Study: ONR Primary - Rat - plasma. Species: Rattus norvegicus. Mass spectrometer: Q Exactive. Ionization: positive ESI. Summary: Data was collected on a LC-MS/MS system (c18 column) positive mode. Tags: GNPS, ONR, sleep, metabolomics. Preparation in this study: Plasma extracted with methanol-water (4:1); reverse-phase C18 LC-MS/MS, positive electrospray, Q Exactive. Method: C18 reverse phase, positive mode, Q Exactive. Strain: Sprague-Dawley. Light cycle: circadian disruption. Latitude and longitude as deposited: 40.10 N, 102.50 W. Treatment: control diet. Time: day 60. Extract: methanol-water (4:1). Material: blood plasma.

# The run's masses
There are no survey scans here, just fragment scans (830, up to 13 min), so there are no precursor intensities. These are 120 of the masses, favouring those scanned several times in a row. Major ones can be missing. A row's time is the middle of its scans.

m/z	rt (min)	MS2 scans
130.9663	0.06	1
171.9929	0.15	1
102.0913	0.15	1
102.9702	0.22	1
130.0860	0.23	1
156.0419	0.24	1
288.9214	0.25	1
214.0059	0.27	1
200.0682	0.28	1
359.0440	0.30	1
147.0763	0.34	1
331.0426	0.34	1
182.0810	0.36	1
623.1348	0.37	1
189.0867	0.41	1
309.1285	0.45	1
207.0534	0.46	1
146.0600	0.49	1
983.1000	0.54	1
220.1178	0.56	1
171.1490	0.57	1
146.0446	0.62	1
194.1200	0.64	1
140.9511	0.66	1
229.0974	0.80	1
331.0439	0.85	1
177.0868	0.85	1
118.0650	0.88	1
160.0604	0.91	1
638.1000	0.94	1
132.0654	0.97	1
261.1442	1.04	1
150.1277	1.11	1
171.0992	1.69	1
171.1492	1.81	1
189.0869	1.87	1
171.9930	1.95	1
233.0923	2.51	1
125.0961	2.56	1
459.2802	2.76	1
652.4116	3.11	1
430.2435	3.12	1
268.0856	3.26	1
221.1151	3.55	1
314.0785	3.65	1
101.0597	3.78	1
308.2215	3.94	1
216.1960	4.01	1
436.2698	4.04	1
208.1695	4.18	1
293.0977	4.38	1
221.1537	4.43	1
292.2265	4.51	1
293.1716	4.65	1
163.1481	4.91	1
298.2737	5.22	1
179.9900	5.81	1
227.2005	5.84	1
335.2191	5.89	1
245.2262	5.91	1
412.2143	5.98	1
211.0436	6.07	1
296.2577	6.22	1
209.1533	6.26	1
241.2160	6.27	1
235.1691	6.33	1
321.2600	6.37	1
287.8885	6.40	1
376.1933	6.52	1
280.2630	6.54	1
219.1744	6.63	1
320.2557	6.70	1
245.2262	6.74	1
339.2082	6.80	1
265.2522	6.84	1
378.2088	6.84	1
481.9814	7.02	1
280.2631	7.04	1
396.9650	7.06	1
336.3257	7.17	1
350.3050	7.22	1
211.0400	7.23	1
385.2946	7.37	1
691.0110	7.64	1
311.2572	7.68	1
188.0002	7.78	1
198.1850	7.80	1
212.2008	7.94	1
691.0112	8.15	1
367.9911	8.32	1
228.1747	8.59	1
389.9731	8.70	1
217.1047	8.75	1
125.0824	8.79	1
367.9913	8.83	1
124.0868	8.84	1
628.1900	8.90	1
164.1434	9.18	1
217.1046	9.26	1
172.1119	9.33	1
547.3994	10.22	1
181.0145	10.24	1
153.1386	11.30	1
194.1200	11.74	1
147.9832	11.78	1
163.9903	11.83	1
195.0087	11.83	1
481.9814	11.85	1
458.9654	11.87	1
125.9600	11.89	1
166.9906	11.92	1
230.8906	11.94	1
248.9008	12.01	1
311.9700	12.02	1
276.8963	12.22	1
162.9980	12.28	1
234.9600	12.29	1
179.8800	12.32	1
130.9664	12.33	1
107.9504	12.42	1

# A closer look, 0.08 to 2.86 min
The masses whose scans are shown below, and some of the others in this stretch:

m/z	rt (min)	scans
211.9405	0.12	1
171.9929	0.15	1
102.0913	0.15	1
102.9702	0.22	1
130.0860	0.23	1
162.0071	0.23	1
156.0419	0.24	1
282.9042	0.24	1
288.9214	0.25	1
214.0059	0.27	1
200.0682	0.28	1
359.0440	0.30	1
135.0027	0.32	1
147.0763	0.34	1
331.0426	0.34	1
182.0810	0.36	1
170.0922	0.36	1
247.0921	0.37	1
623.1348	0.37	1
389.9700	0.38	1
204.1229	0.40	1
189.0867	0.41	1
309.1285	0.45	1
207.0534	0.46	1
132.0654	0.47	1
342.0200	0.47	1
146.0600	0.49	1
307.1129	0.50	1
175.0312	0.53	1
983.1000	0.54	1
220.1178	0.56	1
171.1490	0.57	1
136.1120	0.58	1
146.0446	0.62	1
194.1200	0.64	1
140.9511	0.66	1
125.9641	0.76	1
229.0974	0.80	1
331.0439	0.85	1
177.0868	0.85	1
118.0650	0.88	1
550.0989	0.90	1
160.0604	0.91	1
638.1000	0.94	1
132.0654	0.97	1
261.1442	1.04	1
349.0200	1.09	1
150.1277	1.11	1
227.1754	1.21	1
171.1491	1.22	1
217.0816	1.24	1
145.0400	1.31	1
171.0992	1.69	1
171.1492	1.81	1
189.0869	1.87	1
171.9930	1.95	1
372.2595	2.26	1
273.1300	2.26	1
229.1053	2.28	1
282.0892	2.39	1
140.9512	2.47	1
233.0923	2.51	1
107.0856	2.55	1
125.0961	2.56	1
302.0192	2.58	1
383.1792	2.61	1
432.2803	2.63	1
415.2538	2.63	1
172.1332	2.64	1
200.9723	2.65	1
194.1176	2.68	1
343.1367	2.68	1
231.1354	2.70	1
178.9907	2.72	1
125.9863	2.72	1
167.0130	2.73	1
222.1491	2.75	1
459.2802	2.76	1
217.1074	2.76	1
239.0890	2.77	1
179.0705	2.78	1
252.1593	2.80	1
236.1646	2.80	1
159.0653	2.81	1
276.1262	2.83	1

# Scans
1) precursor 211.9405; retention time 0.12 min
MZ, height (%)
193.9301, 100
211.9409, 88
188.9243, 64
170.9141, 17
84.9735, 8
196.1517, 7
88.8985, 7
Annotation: Likely inorganic or metal-containing ion.

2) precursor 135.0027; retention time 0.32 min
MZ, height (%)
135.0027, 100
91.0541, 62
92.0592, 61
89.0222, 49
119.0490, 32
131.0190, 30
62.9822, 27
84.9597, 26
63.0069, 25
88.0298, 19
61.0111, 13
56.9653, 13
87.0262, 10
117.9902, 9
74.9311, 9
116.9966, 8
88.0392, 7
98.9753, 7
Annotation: No confident formula. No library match.

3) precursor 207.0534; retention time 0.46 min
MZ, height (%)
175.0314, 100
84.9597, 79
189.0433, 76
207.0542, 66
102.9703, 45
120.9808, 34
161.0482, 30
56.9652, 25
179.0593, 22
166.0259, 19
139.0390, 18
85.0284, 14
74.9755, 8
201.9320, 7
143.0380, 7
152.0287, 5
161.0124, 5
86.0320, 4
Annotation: Likely calcium adduct ion: CaC6H15O5+.

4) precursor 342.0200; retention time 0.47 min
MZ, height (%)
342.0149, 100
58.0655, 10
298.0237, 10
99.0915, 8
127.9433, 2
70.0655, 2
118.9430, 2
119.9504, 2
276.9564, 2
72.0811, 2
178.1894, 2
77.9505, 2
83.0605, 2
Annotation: Low-mass fragments fit 99.0915 C5H11N2+, 83.0605 C4H7N2+, 72.0811 C4H10N+, 70.0655 C4H8N+, 58.0655 C3H8N+. Commonly read as 70.0655 (proline immonium), though other structures fit. No confident formula. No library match.

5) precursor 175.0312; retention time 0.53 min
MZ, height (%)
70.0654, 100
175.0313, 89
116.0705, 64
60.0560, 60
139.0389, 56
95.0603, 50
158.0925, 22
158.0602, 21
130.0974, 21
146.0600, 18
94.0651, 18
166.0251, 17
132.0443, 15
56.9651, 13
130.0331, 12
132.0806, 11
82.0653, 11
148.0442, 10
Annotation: No confident formula. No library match.

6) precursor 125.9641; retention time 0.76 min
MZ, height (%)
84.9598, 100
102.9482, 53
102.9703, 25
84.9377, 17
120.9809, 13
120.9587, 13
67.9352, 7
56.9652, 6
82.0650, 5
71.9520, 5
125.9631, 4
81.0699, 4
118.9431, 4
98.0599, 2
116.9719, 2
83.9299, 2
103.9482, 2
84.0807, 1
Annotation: Likely inorganic or metal-containing ion.

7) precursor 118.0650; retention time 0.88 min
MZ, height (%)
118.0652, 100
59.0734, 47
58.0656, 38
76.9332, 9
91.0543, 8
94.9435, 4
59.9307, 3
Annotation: Neutral losses: HCN to 91.0543. The ion is C8H8N+.

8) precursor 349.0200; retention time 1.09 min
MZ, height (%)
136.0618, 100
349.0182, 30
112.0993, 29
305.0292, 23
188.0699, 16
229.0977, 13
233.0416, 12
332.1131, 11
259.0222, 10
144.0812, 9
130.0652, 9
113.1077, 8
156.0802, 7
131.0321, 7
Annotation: Low-mass fragments fit 144.0812 C10H10N+, 136.0618 C5H6N5+, 130.0652 C9H8N+, 113.1077 C6H13N2+. Commonly read as 136.0618 (protonated adenine), though other structures fit. No confident formula. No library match.

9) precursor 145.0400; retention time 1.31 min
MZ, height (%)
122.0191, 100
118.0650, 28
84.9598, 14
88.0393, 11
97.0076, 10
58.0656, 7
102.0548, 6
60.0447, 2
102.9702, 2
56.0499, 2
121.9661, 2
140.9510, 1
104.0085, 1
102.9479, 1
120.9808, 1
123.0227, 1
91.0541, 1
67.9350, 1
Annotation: No confident formula. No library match.

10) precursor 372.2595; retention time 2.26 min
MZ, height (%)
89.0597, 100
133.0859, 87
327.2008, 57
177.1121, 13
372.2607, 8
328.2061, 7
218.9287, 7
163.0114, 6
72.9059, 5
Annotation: Neutral losses: C2H7N to 327.2008. Fragments: 327.2008 C14H31O8+, 133.0859 C6H13O3+, 89.0597 C4H9O2+. Ion C16H38NO8+, likely [M+NH4]+ of C16H34O8; structure open.

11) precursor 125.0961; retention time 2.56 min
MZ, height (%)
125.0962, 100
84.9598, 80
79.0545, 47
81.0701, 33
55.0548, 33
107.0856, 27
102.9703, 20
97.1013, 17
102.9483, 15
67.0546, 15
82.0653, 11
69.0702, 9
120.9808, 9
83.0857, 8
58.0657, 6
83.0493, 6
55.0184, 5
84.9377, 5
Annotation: Neutral losses: H2O to 107.0856, CO to 97.1013, C2H2O to 83.0857, C2H6O to 79.0545. Fragment formulas: 81.0701 C6H9+, 79.0545 C6H7+, 55.0548 C4H7+. Ion C8H13O+, likely [M+H]+ of C8H12O; structure open.

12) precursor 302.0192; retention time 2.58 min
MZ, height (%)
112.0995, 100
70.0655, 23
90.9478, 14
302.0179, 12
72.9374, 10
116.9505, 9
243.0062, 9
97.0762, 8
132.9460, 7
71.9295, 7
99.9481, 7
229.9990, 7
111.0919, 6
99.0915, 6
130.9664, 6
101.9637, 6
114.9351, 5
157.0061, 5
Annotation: Low-mass fragments fit 99.0915 C5H11N2+, 97.0762 C5H9N2+, 70.0655 C4H8N+. Commonly read as 70.0655 (proline immonium), though other structures fit. No confident formula. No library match.

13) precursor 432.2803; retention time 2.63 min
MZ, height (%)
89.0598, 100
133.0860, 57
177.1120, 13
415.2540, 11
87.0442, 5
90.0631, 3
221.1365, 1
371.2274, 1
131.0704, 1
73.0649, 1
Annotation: Neutral losses: NH3 to 415.2540. Assigned ions: 177.1120 C8H17O4+, 133.0860 C6H13O3+, 89.0598 C4H9O2+. [M+NH4]+ of C18H38O10, probably Nonaethylene glycol, OCCOCCOCCOCCOCCOCCOCCOCCOCCO.
Ranked candidates for C18H38O10 [M+NH4]+:
Nonaethylene glycol, OCCOCCOCCOCCOCCOCCOCCOCCOCCO, p=88%
none of these, p=12%

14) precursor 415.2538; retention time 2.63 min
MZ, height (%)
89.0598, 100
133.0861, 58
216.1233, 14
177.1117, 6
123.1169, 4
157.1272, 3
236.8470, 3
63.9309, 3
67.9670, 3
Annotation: Elutes with scan 13, and the two masses fit one molecule, C18H38O10, as [M+NH4]+ there and [M+H]+ here. Fragment formulas: 177.1117 C8H17O4+, 133.0861 C6H13O3+, 89.0598 C4H9O2+. [M+H]+ of C18H38O10: Nonaethylene glycol, OCCOCCOCCOCCOCCOCCOCCOCCOCCO.
Ranked candidates for C18H38O10 [M+H]+:
Nonaethylene glycol, OCCOCCOCCOCCOCCOCCOCCOCCOCCO, p=90%
none of these, p=10%

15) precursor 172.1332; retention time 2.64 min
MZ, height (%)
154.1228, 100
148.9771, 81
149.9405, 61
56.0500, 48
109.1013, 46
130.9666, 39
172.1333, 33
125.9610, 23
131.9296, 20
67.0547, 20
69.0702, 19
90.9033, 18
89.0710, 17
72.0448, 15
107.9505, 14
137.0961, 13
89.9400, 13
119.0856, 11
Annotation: Neutral losses: H2O to 154.1228, H2O + NH3 to 137.0961. Peaks explained: 154.1228 C9H16NO+, 56.0500 C3H6N+. [M+H]+ of C9H17NO2; best candidate, uncertain: gabapentin, NCC1(CC(=O)O)CCCCC1.

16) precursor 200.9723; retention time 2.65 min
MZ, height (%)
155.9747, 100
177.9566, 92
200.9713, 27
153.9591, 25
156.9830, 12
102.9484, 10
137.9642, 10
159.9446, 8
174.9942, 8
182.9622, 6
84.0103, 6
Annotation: Likely inorganic or metal-containing ion.

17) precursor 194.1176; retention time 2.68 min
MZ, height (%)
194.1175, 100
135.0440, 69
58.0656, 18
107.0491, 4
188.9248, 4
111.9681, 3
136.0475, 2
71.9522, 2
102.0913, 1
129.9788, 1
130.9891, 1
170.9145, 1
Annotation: Neutral losses: C3H9N to 135.0440. Fragment formulas: 135.0440 C8H7O2+, 107.0491 C7H7O+, 58.0656 C3H8N+. [M]+ of C11H16NO2; a weak lead is (4-carboxyphenyl)methyl-trimethylazanium, C[N+](C)(C)Cc1ccc(C(=O)O)cc1 or something close to it.
Ranked candidates for C11H16NO2 [M]+:
(4-carboxyphenyl)methyl-trimethylazanium, C[N+](C)(C)Cc1ccc(C(=O)O)cc1, p=41%
(3-carboxyphenyl)methyl-trimethylazanium, C[N+](C)(C)Cc1cccc(C(=O)O)c1, p=6%
none of these, p=53%

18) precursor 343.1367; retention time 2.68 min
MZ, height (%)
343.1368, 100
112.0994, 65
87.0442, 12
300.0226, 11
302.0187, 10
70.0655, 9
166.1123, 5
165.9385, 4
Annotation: Low-mass fragments fit 87.0442 C4H7O2+, 70.0655 C4H8N+. No confident formula. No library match.

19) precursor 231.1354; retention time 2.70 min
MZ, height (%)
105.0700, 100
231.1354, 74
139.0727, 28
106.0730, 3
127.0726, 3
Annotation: [M+H]+ of C11H14N6; best candidate, uncertain: 2-N-[(2-methylphenyl)methyl]-1,3,5-triazine-2,4,6-triamine, Cc1ccccc1CNc1nc(N)nc(N)n1. Class: Benzene and substituted derivatives.
Ranked candidates for C11H14N6 [M+H]+:
2-N-[(2-methylphenyl)methyl]-1,3,5-triazine-2,4,6-triamine, Cc1ccccc1CNc1nc(N)nc(N)n1, p=51%
2-N-[(4-methylphenyl)methyl]-1,3,5-triazine-2,4,6-triamine, Cc1ccc(CNc2nc(N)nc(N)n2)cc1, p=4%
none of these, p=45%

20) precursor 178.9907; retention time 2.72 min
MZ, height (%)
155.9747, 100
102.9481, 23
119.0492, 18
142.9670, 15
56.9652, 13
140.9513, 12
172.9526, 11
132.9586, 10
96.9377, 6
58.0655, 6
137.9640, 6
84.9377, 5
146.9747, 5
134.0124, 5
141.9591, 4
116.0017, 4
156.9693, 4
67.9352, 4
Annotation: Likely inorganic or metal-containing ion.

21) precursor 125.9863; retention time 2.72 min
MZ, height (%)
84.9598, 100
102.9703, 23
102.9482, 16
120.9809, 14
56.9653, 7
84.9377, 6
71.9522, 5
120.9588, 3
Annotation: Likely inorganic or metal-containing ion.

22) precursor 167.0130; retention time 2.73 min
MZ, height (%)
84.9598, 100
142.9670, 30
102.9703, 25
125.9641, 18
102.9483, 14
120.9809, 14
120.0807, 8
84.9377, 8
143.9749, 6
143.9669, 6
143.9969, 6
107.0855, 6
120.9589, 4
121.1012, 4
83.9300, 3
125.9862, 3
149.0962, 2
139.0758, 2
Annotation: Likely inorganic or metal-containing ion.

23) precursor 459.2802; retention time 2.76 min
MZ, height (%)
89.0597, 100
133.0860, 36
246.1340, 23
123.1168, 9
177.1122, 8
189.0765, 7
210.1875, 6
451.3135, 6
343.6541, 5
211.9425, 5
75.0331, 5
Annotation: Assigned product ions: 177.1122 C8H17O4+, 133.0860 C6H13O3+, 123.1168 C9H15+, 89.0597 C4H9O2+. [M+H]+ of C20H42O11, probably decaethylene glycol, OCCOCCOCCOCCOCCOCCOCCOCCOCCOCCO.
Ranked candidates for C20H42O11 [M+H]+:
decaethylene glycol, OCCOCCOCCOCCOCCOCCOCCOCCOCCOCCO, p=87%
none of these, p=13%

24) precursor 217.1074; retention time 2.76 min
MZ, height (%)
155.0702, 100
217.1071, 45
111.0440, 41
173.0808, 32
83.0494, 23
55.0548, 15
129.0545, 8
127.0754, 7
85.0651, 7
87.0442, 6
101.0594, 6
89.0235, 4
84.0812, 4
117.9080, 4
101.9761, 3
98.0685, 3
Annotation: Neutral losses: C6H10O5 to 55.0548. Assigned product ions: 173.0808 C8H13O4+, 155.0702 C8H11O3+, 111.0440 C6H7O2+. Ion C10H17O5+, likely [M+H]+ of C10H16O5; structure open.

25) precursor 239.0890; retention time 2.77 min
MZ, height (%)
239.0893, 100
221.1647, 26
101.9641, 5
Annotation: Elutes with scan 24, and together they fit one molecule, C10H16O5, as [M+H]+ there and [M+Na]+ here. That would make the ion C10H16NaO5+.

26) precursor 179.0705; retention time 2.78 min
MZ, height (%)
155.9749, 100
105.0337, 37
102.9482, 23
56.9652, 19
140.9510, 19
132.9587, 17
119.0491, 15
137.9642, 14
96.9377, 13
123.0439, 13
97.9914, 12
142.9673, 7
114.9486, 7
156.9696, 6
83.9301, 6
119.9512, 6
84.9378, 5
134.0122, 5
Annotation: Neutral losses: C2H4O2 to 119.0491. Fragments: 123.0439 C7H7O2+, 119.0491 C8H7O+, 105.0337 C7H5O+. Best ion formula, uncertain: C10H11O3+. Some main peaks are unassigned, so the spectrum may be mixed.

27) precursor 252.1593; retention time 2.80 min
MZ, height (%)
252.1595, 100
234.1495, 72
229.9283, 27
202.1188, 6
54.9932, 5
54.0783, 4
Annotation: Neutral losses: H2O to 234.1495. Ion C14H22NO3+, likely [M+H]+ of C14H21NO3; structure open.
Ranked candidates for C14H21NO3 [M+H]+:
(2,3-dimethoxyphenyl)-piperidin-4-ylmethanol, COc1cccc(C(O)C2CCNCC2)c1OC, p=33%
(2,5-dimethoxyphenyl)-piperidin-2-ylmethanol, COc1ccc(OC)c(C(O)C2CCCCN2)c1, p=4%
none of these, p=63%

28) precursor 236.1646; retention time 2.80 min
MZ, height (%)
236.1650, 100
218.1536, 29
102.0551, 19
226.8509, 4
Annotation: Neutral losses: H2O to 218.1536. Fragments: 218.1536 C14H20NO+, 102.0551 C4H8NO2+. Ion C14H22NO2+, likely [M+H]+ of C14H21NO2; structure open.

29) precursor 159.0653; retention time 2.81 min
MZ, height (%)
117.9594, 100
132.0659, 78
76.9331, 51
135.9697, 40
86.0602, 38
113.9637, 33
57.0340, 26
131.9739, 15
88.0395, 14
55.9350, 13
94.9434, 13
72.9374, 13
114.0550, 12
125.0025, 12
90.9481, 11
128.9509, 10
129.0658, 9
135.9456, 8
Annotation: Best ion formula, uncertain: C7H11O4+. A better scan would help confirm this. Some main peaks are unassigned, so the spectrum may be mixed.

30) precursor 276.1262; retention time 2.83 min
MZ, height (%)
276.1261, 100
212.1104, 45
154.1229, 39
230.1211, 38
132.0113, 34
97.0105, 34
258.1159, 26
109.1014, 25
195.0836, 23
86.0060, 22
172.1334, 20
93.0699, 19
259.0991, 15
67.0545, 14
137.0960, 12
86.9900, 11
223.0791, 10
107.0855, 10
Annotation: Neutral losses: NH3 to 259.0991, H2O to 258.1159, CH2O2 to 230.1211, CH2O2 + H2O to 212.1104. Assigned product ions: 230.1211 C11H20NO2S+, 212.1104 C11H18NOS+, 154.1229 C9H16NO+, 132.0113 C4H6NO2S+. [M+H]+ of C12H21NO4S; best candidate, uncertain: 2-(7-carboxyheptyl)-1,3-thiazolidine-4-carboxylic acid, O=C(O)CCCCCCCC1NC(C(=O)O)CS1.
Ranked candidates for C12H21NO4S [M+H]+:
2-(7-carboxyheptyl)-1,3-thiazolidine-4-carboxylic acid, O=C(O)CCCCCCCC1NC(C(=O)O)CS1, p=68%
none of these, p=32%

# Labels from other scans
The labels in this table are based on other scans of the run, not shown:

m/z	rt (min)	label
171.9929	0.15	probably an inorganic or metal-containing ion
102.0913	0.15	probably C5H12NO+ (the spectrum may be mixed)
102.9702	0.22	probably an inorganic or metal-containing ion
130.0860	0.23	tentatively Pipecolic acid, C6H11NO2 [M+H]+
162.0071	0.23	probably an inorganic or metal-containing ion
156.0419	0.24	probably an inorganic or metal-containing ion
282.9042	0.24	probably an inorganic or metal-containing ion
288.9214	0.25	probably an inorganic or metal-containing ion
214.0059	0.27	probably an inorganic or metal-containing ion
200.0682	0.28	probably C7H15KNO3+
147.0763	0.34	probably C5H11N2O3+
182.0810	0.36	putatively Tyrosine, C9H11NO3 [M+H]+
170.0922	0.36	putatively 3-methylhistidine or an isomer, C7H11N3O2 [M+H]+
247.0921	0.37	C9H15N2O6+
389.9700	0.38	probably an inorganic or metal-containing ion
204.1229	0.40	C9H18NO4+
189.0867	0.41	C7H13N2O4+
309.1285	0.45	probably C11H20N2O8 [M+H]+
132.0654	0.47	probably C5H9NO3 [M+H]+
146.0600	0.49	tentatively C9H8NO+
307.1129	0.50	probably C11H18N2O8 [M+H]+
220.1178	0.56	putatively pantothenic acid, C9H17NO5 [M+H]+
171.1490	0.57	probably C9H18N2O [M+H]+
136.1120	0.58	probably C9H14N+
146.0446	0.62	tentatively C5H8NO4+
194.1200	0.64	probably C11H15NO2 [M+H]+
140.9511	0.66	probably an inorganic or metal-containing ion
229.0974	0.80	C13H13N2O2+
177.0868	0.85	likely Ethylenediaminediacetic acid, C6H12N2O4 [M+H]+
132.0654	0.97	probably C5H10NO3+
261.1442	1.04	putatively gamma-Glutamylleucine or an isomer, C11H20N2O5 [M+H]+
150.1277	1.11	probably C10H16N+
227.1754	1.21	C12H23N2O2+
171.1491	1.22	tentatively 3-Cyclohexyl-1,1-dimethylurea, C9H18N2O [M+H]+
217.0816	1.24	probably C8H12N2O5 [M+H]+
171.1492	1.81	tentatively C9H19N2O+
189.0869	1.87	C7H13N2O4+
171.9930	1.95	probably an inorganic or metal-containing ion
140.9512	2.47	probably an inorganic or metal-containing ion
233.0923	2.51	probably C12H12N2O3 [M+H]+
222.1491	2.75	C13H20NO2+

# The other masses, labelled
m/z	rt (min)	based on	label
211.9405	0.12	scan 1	probably an inorganic or metal-containing ion
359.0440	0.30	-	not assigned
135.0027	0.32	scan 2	not assigned
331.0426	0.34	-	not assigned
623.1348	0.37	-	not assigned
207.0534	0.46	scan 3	probably a calcium adduct ion
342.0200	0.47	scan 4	not assigned
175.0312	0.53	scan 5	not assigned
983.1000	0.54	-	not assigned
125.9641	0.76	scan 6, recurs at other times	probably an inorganic or metal-containing ion (perhaps background, or a peak's tail)
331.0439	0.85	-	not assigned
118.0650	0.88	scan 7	probably C8H8N+
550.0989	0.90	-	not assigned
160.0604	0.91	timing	probably [M+H-NH3]+ of the molecule that gives 177.0868 (likely Ethylenediaminediacetic acid)
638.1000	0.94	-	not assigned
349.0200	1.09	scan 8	not assigned
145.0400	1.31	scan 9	not assigned
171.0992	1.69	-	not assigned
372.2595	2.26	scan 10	probably C16H34O8 [M+NH4]+
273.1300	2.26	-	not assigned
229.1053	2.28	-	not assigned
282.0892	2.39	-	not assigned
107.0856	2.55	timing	probably [M+H-H2O]+ of the molecule that gives 125.0961 (C8H12O)
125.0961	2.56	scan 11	probably C8H12O [M+H]+
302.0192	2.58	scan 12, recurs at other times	not assigned (perhaps background, or a peak's tail)
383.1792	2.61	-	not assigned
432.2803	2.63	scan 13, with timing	probably [M+NH4]+ of the molecule that gives 415.2538 (Nonaethylene glycol), usually a lab contaminant
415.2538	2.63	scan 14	Nonaethylene glycol, C18H38O10 [M+H]+, usually a lab contaminant
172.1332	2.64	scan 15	tentatively gabapentin, C9H17NO2 [M+H]+
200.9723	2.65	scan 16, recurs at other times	probably an inorganic or metal-containing ion (perhaps background, or a peak's tail)
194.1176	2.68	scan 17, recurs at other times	tentatively (4-carboxyphenyl)methyl-trimethylazanium or an isomer, C11H16NO2 [M]+, usually a lab contaminant (perhaps background, or a peak's tail)
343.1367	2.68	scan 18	not assigned
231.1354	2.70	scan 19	tentatively 2-N-[(2-methylphenyl)methyl]-1,3,5-triazine-2,4,6-triamine, C11H14N6 [M+H]+
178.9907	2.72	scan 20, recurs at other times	probably an inorganic or metal-containing ion (perhaps background, or a peak's tail)
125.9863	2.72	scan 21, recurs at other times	probably an inorganic or metal-containing ion (perhaps background, or a peak's tail)
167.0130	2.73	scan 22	probably an inorganic or metal-containing ion
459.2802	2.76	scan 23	likely decaethylene glycol, C20H42O11 [M+H]+, usually a lab contaminant
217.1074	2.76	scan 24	probably C10H16O5 [M+H]+
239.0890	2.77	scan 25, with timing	probably [M+Na]+ of the molecule that gives 217.1074 (C10H16O5)
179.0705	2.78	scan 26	tentatively C10H11O3+ (the spectrum may be mixed)
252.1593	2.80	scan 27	probably C14H21NO3 [M+H]+
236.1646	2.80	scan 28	probably C14H21NO2 [M+H]+
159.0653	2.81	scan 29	tentatively C7H11O4+ (the spectrum may be mixed)
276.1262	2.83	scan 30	tentatively 2-(7-carboxyheptyl)-1,3-thiazolidine-4-carboxylic acid, C12H21NO4S [M+H]+

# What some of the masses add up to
- At 0.85 min, 2 masses probably come from one molecule, likely Ethylenediaminediacetic acid (C6H12N2O4): 177.0868 [M+H]+ and 160.0604 [M+H-NH3]+.
- At 2.56 min, 2 masses probably come from one molecule, C8H12O: 125.0961 [M+H]+ and 107.0856 [M+H-H2O]+.
- At 2.63 min, 2 masses probably come from one molecule, Nonaethylene glycol (C18H38O10), usually a lab contaminant: 415.2538 [M+H]+ and 432.2803 [M+NH4]+.
- At 2.76 min, 2 masses probably come from one molecule, C10H16O5: 217.1074 [M+H]+ and 239.0890 [M+Na]+.